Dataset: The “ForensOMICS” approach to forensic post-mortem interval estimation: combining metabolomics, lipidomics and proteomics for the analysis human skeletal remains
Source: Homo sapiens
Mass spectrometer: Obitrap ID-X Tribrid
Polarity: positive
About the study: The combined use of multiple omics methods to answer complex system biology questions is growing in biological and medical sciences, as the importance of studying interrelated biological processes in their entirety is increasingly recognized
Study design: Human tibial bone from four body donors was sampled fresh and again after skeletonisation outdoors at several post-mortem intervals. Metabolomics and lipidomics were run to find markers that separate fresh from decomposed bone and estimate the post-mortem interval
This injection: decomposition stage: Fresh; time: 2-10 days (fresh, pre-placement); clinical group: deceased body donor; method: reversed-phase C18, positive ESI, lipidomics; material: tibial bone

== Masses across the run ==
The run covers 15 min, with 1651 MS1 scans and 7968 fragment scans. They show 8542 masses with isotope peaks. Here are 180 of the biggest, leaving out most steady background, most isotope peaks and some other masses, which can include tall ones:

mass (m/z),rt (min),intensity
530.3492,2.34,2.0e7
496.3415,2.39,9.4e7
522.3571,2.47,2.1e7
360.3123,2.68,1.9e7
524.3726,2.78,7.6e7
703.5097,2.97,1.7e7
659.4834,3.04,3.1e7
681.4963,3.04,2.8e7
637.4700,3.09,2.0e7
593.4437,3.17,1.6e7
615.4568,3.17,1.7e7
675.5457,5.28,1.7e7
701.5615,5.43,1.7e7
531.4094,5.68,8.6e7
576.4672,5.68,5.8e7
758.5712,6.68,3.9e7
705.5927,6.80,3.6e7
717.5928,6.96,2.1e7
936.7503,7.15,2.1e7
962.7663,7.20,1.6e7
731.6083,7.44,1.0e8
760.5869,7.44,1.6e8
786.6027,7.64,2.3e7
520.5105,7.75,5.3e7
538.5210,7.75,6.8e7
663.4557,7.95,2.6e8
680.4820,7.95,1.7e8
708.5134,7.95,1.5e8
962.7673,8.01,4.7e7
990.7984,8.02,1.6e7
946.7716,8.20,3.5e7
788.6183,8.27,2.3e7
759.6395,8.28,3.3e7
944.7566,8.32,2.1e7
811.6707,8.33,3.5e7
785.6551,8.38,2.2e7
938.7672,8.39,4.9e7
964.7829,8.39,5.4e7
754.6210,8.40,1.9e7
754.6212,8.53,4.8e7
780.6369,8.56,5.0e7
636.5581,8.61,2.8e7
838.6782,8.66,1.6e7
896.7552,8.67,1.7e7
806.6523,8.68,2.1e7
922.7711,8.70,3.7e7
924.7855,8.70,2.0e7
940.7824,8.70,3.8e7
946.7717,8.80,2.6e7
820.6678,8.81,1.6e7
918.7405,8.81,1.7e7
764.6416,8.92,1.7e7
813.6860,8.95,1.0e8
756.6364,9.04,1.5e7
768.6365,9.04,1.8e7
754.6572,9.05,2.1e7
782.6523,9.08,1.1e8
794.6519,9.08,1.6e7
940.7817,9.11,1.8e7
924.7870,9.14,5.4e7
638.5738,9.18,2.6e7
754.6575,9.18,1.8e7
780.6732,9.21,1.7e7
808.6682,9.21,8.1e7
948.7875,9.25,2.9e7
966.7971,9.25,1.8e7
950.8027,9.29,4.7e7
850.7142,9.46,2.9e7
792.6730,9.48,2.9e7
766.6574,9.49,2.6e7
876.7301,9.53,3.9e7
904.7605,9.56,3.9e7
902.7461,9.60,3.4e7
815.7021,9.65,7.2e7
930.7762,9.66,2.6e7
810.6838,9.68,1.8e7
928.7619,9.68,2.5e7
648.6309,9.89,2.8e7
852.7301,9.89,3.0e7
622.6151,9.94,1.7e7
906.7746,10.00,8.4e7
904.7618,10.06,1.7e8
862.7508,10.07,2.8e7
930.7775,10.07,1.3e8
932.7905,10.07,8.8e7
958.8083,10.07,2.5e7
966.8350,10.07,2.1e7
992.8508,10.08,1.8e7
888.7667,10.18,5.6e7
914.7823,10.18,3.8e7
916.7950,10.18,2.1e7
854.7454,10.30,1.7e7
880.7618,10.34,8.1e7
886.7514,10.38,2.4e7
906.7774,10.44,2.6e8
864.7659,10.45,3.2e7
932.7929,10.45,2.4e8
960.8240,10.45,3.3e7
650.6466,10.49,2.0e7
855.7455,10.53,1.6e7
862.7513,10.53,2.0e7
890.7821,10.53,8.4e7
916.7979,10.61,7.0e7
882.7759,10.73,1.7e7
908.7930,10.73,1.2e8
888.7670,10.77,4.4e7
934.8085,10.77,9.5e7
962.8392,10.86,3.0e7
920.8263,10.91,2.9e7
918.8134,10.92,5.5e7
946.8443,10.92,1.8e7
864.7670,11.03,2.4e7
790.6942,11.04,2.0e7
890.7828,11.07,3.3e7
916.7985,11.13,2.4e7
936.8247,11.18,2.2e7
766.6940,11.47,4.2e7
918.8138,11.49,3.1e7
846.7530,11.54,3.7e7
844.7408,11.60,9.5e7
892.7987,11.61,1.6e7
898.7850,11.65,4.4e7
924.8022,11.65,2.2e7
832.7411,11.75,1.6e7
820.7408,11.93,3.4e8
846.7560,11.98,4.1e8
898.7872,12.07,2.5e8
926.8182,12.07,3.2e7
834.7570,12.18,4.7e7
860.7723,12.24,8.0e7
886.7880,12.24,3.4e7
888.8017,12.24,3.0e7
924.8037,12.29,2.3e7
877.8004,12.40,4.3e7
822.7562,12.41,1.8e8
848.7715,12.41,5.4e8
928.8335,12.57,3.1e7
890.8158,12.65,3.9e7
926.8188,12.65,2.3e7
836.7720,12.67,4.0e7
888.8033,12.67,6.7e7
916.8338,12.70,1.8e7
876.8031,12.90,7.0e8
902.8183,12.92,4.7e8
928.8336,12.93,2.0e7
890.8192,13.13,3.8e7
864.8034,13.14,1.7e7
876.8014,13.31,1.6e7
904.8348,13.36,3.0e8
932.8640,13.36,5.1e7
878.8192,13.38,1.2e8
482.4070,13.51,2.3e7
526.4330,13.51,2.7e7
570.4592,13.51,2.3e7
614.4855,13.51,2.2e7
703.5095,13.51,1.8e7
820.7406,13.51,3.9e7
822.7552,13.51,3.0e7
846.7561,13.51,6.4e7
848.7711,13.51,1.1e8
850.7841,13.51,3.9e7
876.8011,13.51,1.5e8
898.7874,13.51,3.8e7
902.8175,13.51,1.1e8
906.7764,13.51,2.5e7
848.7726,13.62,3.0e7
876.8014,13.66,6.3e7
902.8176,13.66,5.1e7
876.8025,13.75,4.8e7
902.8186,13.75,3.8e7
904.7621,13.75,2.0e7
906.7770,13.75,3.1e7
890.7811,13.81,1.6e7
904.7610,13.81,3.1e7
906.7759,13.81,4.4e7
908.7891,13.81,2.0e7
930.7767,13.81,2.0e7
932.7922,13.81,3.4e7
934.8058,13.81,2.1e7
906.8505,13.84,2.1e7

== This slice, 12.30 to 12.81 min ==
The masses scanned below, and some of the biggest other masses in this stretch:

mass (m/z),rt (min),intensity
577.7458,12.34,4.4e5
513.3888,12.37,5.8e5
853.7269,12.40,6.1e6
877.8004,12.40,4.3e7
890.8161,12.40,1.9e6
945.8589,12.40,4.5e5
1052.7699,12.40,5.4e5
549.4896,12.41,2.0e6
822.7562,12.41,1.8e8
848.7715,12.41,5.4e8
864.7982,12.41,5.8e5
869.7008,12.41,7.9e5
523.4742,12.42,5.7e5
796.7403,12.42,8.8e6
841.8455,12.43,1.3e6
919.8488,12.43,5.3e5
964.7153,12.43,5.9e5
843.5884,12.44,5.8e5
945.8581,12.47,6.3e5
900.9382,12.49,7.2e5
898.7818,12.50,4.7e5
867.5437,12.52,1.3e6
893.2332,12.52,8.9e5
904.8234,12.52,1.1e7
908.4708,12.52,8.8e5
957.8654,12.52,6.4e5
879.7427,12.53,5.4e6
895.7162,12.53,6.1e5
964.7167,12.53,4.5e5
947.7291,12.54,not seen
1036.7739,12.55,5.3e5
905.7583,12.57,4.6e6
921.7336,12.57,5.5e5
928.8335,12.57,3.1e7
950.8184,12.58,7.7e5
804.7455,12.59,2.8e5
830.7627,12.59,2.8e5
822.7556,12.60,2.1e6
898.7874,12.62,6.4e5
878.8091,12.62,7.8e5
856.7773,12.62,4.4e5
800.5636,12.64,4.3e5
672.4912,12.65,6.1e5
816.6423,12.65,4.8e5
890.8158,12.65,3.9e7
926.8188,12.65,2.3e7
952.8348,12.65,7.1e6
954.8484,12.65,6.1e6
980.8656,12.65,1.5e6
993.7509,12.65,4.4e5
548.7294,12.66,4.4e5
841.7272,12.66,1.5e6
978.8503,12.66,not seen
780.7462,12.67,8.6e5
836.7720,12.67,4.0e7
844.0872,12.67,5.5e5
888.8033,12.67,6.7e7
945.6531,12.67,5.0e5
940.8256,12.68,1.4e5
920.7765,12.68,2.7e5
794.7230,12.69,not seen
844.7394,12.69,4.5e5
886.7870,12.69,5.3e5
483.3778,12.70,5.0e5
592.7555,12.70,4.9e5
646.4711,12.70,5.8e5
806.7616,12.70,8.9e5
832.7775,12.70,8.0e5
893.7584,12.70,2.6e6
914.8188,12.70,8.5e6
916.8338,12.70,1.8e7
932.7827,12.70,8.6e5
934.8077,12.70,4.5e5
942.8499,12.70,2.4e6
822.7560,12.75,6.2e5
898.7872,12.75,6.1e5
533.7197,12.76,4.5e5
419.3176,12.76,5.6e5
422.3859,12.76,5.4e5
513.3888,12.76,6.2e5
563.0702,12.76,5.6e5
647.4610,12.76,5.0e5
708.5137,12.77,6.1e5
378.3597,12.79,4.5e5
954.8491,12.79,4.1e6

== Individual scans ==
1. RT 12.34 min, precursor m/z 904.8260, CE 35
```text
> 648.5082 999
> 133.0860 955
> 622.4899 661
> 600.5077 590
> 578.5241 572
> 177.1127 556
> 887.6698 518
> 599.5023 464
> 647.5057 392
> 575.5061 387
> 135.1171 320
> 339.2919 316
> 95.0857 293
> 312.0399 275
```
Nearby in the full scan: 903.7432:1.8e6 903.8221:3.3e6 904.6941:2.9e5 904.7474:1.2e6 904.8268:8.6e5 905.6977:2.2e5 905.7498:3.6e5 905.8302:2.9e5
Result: Composition C57H108NO6+; not identified further. What was isolated is the M+2 isotope of that ion. The spectrum may be mixed.

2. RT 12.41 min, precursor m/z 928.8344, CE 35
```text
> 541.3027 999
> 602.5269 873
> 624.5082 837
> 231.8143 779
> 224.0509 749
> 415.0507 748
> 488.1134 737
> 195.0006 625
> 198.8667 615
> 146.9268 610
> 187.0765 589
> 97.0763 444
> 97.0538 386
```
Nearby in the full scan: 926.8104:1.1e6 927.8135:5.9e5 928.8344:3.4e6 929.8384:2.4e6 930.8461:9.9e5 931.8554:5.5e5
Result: Ion formula probably C59H110NO6+. Some main peaks are unassigned, so the spectrum may be mixed.

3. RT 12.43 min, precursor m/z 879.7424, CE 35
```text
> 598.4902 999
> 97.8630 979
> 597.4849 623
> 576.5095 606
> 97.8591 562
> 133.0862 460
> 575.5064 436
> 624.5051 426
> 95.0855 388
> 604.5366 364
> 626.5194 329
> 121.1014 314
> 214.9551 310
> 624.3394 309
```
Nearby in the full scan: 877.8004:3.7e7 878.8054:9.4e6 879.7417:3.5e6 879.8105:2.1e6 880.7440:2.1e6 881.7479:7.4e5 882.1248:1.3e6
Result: Ion formula probably C55H100NaO6+. A better scan would help confirm this.

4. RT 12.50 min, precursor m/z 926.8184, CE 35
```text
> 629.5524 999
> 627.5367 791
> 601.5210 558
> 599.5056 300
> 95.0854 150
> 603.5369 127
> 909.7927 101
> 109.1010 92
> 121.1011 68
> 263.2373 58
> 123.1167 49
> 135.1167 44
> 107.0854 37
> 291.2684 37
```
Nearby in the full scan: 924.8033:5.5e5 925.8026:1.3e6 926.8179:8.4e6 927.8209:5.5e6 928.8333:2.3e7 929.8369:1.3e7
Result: [M+NH4]+ of TG 56:5, C59H104O6 (rule-based lipid annotation). Only the total of carbons and double bonds is known.

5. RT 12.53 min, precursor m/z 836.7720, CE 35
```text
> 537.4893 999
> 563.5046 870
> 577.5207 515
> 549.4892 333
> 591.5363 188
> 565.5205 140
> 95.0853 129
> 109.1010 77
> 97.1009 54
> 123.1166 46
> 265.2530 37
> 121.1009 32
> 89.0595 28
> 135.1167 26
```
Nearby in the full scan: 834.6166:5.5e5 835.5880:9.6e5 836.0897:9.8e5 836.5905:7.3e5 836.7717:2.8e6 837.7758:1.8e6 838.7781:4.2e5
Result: Level 3: TG 49:1 | C52H98O6 | [M+NH4]+. Only the total of carbons and double bonds is known.

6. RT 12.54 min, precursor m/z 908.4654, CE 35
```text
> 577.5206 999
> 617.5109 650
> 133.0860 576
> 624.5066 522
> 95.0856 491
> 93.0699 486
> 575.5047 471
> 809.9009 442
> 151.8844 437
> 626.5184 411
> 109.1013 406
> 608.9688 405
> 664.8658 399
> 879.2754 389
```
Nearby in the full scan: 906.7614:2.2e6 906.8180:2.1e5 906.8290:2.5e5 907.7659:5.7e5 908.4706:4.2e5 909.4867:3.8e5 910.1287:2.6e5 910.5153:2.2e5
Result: Fragments with one fitting formula: 133.0860 C6H13O3+, 109.1013 C8H13+, 95.0856 C7H11+, 93.0699 C7H9+.

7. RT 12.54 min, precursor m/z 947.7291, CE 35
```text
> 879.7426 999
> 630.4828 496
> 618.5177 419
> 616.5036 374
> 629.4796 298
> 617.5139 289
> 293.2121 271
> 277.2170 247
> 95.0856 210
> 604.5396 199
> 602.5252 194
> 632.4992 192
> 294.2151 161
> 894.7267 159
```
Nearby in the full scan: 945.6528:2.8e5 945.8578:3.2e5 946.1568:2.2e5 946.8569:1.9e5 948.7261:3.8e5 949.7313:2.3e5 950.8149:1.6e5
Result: Fragments with one fitting formula: 95.0856 C7H11+.

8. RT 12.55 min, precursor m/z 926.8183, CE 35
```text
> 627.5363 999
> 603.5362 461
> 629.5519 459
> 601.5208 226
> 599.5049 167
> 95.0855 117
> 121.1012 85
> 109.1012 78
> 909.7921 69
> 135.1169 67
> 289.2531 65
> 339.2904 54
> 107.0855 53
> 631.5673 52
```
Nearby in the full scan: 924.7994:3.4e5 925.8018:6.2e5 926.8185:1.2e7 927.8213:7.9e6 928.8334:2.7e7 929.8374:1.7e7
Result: Peaks explained: 629.5519 C41H73O4+, 627.5363 C41H71O4+, 603.5362 C39H71O4+. Level 3: TG 56:5 | C59H104O6 | [M+NH4]+. Only the total of carbons and double bonds is known.

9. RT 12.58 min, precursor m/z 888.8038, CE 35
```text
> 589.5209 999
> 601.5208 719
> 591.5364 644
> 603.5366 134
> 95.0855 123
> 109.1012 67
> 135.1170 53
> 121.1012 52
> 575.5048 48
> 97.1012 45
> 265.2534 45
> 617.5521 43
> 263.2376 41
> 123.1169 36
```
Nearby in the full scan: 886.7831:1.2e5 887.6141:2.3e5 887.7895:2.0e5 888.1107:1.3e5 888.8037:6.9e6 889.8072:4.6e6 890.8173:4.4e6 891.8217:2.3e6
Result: Assigned ions: 601.5208 C39H69O4+, 589.5209 C38H69O4+. Lipid: TG 53:3 (C56H102O6, [M+NH4]+). Only the total of carbons and double bonds is known.

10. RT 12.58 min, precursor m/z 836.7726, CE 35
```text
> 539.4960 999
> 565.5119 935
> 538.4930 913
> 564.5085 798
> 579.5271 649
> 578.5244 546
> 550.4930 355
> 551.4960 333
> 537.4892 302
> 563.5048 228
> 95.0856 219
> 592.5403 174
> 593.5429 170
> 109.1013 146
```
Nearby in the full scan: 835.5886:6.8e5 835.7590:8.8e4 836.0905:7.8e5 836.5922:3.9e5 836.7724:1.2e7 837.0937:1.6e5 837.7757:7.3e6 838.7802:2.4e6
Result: Peaks explained: 563.5048 C36H67O4+, 537.4892 C34H65O4+. Level 3: TG 49:1 | C52H98O6 | [M+NH4]+. Only the total of carbons and double bonds is known.

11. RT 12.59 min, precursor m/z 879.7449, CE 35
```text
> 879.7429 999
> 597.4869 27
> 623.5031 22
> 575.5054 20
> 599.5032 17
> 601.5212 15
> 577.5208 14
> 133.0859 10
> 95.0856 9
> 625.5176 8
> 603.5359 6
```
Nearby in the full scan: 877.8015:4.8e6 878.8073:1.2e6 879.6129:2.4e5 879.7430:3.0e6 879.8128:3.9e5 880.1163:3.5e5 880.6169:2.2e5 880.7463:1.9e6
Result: Fragment formulas: 623.5031 C39H68NaO4+, 601.5212 C39H69O4+, 575.5054 C37H67O4+. Ion C55H100NaO6+, likely [M+Na]+ of C55H100O6; structure open. (p = 0.97)

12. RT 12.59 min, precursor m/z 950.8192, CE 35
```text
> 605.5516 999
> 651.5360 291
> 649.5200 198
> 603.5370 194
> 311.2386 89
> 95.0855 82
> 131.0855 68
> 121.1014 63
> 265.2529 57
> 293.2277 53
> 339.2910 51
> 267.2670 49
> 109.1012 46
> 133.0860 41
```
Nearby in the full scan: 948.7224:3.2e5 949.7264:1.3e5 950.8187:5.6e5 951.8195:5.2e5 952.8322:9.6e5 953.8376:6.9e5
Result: Assigned product ions: 651.5360 C43H71O4+, 649.5200 C43H69O4+, 605.5516 C39H73O4+, 603.5370 C39H71O4+. Ion C61H108NO6+, likely [M+NH4]+ of C61H104O6; structure open. (p = 0.91)

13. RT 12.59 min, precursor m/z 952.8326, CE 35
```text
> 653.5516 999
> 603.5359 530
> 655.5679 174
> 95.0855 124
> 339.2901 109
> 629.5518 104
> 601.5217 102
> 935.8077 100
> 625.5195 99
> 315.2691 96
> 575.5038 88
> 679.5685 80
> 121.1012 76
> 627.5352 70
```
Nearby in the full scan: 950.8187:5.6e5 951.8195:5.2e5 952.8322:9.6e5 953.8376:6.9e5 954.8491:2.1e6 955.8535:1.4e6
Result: Assigned ions: 653.5516 C43H73O4+, 603.5359 C39H71O4+. Ion C61H110NO6+, likely [M+NH4]+ of C61H106O6; structure open. (p = 0.99)

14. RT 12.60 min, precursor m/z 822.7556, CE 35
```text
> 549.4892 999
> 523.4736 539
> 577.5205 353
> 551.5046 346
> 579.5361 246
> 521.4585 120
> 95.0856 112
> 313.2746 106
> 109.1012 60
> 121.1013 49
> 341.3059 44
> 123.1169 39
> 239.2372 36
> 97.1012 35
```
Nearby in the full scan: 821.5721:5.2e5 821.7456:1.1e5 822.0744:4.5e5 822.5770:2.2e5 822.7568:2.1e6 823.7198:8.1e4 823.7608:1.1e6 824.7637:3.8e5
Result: triacylglycerol; TG 48:1; C51H96O6; [M+NH4]+.

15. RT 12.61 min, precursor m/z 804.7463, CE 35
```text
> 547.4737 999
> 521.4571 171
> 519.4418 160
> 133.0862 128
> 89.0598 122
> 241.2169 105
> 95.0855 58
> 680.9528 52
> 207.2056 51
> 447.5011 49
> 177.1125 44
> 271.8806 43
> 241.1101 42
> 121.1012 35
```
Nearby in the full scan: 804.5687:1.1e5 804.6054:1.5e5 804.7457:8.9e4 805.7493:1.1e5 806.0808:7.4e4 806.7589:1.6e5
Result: Fragments with one fitting formula: 133.0862 C6H13O3+, 95.0855 C7H11+, 89.0598 C4H9O2+. The spectrum may be mixed.

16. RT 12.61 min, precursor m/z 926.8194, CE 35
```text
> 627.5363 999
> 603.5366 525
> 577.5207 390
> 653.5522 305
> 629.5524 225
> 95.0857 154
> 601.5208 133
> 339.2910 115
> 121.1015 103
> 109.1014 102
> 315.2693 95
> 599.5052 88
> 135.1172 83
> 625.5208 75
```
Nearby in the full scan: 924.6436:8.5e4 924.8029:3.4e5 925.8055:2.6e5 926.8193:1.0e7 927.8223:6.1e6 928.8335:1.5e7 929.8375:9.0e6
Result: Lipid: TG 56:5 (C59H104O6, [M+NH4]+). Sum composition; the individual chains are not resolved.

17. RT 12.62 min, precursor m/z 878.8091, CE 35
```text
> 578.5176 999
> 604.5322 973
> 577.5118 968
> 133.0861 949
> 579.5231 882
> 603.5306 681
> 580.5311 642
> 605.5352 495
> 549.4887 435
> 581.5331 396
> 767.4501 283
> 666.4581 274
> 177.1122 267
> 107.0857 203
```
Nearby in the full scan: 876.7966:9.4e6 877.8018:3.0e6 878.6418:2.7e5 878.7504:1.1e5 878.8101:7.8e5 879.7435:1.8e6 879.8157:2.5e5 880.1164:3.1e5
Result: Ion formula probably C55H106NO6+. What was isolated is the M+2 isotope of that ion. (p = 0.76)

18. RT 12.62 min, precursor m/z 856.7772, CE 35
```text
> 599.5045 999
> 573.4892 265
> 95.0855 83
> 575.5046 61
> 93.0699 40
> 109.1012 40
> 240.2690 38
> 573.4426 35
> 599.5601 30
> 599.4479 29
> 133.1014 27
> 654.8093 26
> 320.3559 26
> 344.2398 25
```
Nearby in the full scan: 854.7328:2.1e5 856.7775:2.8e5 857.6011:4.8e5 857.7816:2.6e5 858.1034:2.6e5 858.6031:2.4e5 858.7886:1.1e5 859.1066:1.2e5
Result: Fragment formulas: 599.5045 C39H67O4+, 573.4892 C37H65O4+. Ion C55H102NO5+, likely [M+NH4]+ of C55H98O5; structure open. (p = 0.95) Class: Glycerolipids.

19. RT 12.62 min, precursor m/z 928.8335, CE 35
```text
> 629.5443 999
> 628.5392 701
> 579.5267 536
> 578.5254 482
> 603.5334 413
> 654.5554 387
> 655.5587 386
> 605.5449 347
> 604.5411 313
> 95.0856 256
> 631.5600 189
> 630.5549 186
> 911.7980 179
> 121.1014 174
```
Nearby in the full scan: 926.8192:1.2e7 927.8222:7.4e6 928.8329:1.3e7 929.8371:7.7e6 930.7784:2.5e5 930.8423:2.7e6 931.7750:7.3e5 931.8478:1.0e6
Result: Composition C59H110NO6+; not identified further.

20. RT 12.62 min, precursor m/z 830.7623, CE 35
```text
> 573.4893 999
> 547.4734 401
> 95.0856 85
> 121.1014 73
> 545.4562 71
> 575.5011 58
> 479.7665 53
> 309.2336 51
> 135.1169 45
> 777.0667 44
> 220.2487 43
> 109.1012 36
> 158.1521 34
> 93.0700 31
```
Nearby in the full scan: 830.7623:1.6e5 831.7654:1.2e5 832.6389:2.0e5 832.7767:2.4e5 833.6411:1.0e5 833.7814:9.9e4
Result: Ion formula probably C53H100NO5+.

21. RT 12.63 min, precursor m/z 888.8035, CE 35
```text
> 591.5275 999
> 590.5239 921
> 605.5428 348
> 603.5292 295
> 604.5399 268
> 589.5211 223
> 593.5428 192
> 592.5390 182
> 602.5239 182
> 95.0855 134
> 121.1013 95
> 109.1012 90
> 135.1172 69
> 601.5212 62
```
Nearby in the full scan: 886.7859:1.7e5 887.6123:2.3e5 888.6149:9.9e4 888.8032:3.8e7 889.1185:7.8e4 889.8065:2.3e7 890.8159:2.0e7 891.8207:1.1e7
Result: Fragment formulas: 589.5211 C38H69O4+, 95.0855 C7H11+. Composition C56H106NO6+; not identified further.

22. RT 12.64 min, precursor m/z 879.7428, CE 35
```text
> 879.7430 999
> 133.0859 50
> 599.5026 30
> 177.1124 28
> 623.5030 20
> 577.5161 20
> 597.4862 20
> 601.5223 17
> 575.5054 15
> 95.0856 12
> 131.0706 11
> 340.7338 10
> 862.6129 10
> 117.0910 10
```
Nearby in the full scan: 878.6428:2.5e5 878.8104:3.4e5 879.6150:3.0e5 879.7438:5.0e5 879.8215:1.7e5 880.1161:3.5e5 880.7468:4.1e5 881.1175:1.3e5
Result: Ion C55H100NaO6+, likely [M+Na]+ of C55H100O6; structure open. (p = 0.91) Class: Glycerolipids. A better scan would help confirm this. The spectrum may be mixed.

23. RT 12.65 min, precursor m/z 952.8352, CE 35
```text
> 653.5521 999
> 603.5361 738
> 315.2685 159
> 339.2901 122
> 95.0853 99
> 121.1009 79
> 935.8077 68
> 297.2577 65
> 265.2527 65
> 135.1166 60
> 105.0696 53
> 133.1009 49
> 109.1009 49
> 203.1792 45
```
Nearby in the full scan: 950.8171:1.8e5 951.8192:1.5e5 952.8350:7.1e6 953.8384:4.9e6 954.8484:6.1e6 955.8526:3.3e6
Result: triacylglycerol; TG 58:6; C61H106O6; [M+NH4]+. Only the total of carbons and double bonds is known.

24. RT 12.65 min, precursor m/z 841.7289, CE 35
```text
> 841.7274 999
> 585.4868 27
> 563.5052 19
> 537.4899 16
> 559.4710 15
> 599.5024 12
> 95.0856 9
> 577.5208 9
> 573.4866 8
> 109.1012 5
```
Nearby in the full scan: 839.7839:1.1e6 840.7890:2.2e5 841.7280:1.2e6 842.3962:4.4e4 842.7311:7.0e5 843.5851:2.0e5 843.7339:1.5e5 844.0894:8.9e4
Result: Comes out with scan 5, and together they fit one molecule, C52H98O6, as [M+NH4]+ there and [M+Na]+ here. That would make the ion C52H98NaO6+.

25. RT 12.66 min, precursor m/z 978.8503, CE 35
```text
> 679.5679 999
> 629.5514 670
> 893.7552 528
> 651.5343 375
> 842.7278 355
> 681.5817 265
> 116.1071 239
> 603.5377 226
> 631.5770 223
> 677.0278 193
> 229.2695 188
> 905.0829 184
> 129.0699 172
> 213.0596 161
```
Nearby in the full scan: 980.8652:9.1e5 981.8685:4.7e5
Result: Composition C63H112NO6+; not identified further. (p = 1.00)

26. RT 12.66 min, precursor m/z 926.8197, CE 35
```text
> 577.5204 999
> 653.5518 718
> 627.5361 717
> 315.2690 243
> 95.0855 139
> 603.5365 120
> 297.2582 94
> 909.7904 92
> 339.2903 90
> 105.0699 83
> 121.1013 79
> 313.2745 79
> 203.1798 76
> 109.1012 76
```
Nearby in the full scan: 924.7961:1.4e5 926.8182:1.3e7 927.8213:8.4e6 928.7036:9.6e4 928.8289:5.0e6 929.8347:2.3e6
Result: Lipid: TG 56:5 (C59H104O6, [M+NH4]+). Only the total of carbons and double bonds is known.

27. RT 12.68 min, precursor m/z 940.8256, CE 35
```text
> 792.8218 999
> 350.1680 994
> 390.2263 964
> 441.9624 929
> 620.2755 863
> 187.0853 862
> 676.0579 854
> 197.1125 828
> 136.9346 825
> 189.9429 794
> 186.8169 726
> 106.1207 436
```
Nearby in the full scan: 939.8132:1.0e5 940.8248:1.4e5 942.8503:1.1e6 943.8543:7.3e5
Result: Ion formula probably C60H108NO6+. What was isolated is the M+2 isotope of that ion.

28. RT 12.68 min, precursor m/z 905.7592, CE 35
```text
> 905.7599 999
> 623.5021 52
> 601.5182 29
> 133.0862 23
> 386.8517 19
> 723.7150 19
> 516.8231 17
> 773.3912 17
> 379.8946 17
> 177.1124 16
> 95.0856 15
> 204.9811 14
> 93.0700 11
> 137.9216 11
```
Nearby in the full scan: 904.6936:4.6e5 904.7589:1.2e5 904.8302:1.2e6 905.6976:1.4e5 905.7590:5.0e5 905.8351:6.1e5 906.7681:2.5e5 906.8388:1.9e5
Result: Ion formula probably C59H101O6+. A better scan would help confirm this. (p = 0.71) The spectrum may be mixed.

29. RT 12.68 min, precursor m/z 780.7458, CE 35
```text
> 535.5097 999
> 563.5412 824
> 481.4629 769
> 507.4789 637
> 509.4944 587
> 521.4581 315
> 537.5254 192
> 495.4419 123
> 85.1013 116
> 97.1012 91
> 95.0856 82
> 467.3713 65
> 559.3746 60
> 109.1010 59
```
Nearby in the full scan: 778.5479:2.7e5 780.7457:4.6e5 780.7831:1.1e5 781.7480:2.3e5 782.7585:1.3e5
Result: Ion C49H98NO5+, likely [M+NH4]+ of C49H94O5; structure open. (p = 0.99)

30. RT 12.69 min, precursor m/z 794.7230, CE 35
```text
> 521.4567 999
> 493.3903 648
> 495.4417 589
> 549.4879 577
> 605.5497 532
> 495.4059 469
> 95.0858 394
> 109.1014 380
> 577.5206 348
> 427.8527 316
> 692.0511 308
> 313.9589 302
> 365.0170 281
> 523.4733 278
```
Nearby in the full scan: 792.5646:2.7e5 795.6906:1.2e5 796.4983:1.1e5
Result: Lipid: TG 46:1 (C49H92O6, [M+NH4]+).

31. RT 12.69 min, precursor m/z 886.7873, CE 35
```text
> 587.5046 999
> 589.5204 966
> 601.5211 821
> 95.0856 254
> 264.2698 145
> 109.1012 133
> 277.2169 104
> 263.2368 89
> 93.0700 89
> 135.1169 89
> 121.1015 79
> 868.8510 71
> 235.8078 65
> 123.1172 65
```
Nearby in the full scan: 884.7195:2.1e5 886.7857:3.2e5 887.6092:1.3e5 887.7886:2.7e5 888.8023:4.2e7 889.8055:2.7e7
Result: Assigned ions: 601.5211 C39H69O4+, 589.5204 C38H69O4+, 587.5046 C38H67O4+. [M+NH4]+ of TG 53:4, C56H100O6 (rule-based lipid annotation). Only the total of carbons and double bonds is known.

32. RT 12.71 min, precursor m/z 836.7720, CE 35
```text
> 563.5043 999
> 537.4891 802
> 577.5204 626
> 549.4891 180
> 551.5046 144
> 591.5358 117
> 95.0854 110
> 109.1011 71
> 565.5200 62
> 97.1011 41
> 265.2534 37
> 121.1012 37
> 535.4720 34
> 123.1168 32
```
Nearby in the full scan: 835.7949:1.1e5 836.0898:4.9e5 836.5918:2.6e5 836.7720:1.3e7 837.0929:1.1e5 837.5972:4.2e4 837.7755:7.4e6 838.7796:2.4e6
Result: Assigned product ions: 577.5204 C37H69O4+, 563.5043 C36H67O4+, 537.4891 C34H65O4+. Lipid: TG 49:1 (C52H98O6, [M+NH4]+).

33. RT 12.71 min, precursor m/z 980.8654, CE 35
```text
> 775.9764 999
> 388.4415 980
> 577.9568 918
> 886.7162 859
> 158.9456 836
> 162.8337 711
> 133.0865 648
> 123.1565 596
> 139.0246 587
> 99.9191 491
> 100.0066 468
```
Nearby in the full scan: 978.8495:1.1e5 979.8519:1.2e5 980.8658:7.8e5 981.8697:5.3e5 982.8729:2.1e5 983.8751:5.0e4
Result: Ion formula probably C63H114NO6+. Some main peaks are unassigned, so the spectrum may be mixed.

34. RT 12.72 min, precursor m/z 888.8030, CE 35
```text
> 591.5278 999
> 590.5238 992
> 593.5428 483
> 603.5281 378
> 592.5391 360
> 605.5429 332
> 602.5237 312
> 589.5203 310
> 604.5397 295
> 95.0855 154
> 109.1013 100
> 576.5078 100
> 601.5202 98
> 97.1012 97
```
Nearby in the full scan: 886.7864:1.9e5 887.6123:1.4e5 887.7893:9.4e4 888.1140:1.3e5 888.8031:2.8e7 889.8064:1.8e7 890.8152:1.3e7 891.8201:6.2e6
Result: Peaks explained: 589.5203 C38H69O4+, 109.1013 C8H13+, 95.0855 C7H11+. Composition C56H106NO6+; not identified further.

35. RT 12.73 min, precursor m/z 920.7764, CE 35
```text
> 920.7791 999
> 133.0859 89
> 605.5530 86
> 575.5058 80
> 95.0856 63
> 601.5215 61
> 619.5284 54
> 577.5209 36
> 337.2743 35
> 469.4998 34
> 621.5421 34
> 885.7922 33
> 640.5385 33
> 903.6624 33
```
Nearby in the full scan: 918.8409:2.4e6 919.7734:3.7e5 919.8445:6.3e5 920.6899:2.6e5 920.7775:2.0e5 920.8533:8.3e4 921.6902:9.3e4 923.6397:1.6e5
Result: Ion formula probably C58H104NaO6+. The spectrum may be mixed.

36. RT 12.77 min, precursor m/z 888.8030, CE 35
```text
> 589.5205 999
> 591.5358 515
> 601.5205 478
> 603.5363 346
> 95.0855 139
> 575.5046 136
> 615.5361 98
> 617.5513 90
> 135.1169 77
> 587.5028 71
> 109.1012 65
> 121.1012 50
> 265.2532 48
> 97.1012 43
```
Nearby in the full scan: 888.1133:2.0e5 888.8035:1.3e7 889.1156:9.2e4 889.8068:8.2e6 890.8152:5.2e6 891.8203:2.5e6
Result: [M+NH4]+ of TG 53:3, C56H102O6 (rule-based lipid annotation).

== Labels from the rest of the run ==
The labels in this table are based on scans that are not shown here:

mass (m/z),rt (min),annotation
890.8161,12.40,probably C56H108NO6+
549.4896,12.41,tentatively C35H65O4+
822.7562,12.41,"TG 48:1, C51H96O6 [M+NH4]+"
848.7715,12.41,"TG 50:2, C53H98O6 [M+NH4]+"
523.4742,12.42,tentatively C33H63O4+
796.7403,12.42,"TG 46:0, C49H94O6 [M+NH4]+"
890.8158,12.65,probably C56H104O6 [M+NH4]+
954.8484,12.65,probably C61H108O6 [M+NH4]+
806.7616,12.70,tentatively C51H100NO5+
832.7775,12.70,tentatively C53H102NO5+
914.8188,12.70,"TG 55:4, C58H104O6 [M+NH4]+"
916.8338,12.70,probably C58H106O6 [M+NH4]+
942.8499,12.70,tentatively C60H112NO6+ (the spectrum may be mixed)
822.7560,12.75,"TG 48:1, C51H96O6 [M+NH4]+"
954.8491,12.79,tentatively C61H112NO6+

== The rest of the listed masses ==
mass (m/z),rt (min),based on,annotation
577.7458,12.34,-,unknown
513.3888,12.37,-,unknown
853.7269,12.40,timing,probably [M+Na]+ of the molecule that gives 848.7715 (TG 50:2)
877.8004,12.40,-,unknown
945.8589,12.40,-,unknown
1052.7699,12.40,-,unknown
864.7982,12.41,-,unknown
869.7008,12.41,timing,probably [M+K]+ of the molecule that gives 848.7715 (TG 50:2)
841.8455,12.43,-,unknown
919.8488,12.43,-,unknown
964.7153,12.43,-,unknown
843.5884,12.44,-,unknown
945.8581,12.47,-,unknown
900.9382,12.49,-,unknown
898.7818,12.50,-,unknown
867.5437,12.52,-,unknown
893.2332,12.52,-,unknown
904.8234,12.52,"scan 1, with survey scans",probably an isotope peak of 900.8028
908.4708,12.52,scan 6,unknown
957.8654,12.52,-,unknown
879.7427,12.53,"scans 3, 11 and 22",probably C55H100O6 [M+Na]+
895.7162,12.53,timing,probably [M+K]+ of the molecule that gives 879.7427 (C55H100O6)
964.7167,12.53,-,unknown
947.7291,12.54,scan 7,unknown
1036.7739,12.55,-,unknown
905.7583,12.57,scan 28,tentatively C59H101O6+ (the spectrum may be mixed)
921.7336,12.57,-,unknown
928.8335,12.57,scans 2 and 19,tentatively C59H110NO6+ (the spectrum may be mixed)
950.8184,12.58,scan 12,probably C61H104O6 [M+NH4]+
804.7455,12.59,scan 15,unknown
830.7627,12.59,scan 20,tentatively C53H100NO5+
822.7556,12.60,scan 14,"TG 48:1, C51H96O6 [M+NH4]+"
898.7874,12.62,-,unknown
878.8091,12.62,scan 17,perhaps an isotope peak of C55H106NO6+
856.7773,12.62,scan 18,probably C55H98O5 [M+NH4]+
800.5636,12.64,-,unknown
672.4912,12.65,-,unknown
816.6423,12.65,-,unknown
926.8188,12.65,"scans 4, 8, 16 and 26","TG 56:5, C59H104O6 [M+NH4]+"
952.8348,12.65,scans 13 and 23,"TG 58:6, C61H106O6 [M+NH4]+"
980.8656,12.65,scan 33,tentatively C63H114NO6+ (the spectrum may be mixed)
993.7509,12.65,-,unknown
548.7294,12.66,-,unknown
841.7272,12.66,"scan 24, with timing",probably [M+Na]+ of the molecule that gives 836.7720 (TG 49:1)
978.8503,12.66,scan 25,"C63H112NO6+ (not in the survey scan, so doubtful)"
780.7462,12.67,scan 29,probably C49H94O5 [M+NH4]+
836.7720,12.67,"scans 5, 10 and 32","TG 49:1, C52H98O6 [M+NH4]+"
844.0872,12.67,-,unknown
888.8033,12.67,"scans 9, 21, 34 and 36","TG 53:3, C56H102O6 [M+NH4]+"
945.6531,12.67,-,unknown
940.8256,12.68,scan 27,perhaps an isotope peak of C60H108NO6+
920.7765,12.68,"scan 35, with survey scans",probably an isotope peak of 919.7736
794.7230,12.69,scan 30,"TG 46:1, C49H92O6 [M+NH4]+ (not in the survey scan, so doubtful)"
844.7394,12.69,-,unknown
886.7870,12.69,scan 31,"TG 53:4, C56H100O6 [M+NH4]+"
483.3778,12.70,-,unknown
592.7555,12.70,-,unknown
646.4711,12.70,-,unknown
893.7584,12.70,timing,probably [M+Na]+ of the molecule that gives 888.8033 (TG 53:3)
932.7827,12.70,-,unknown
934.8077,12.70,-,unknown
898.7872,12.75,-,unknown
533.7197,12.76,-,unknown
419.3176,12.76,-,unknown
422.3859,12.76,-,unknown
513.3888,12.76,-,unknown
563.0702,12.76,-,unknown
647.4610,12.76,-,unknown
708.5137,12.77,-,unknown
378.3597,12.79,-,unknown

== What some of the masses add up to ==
- At 12.41 min, 3 masses probably come from one molecule, TG 50:2 (C53H98O6): 848.7715 [M+NH4]+, 853.7269 [M+Na]+ and 869.7008 [M+K]+.
- At 12.53 min, 2 masses probably come from one molecule, C55H100O6: 879.7427 [M+Na]+ and 895.7162 [M+K]+.
- At 12.67 min, 2 masses probably come from one molecule, TG 53:3 (C56H102O6): 888.8033 [M+NH4]+ and 893.7584 [M+Na]+.
- At 12.67 min, 2 masses probably come from one molecule, TG 49:1 (C52H98O6): 836.7720 [M+NH4]+ and 841.7272 [M+Na]+.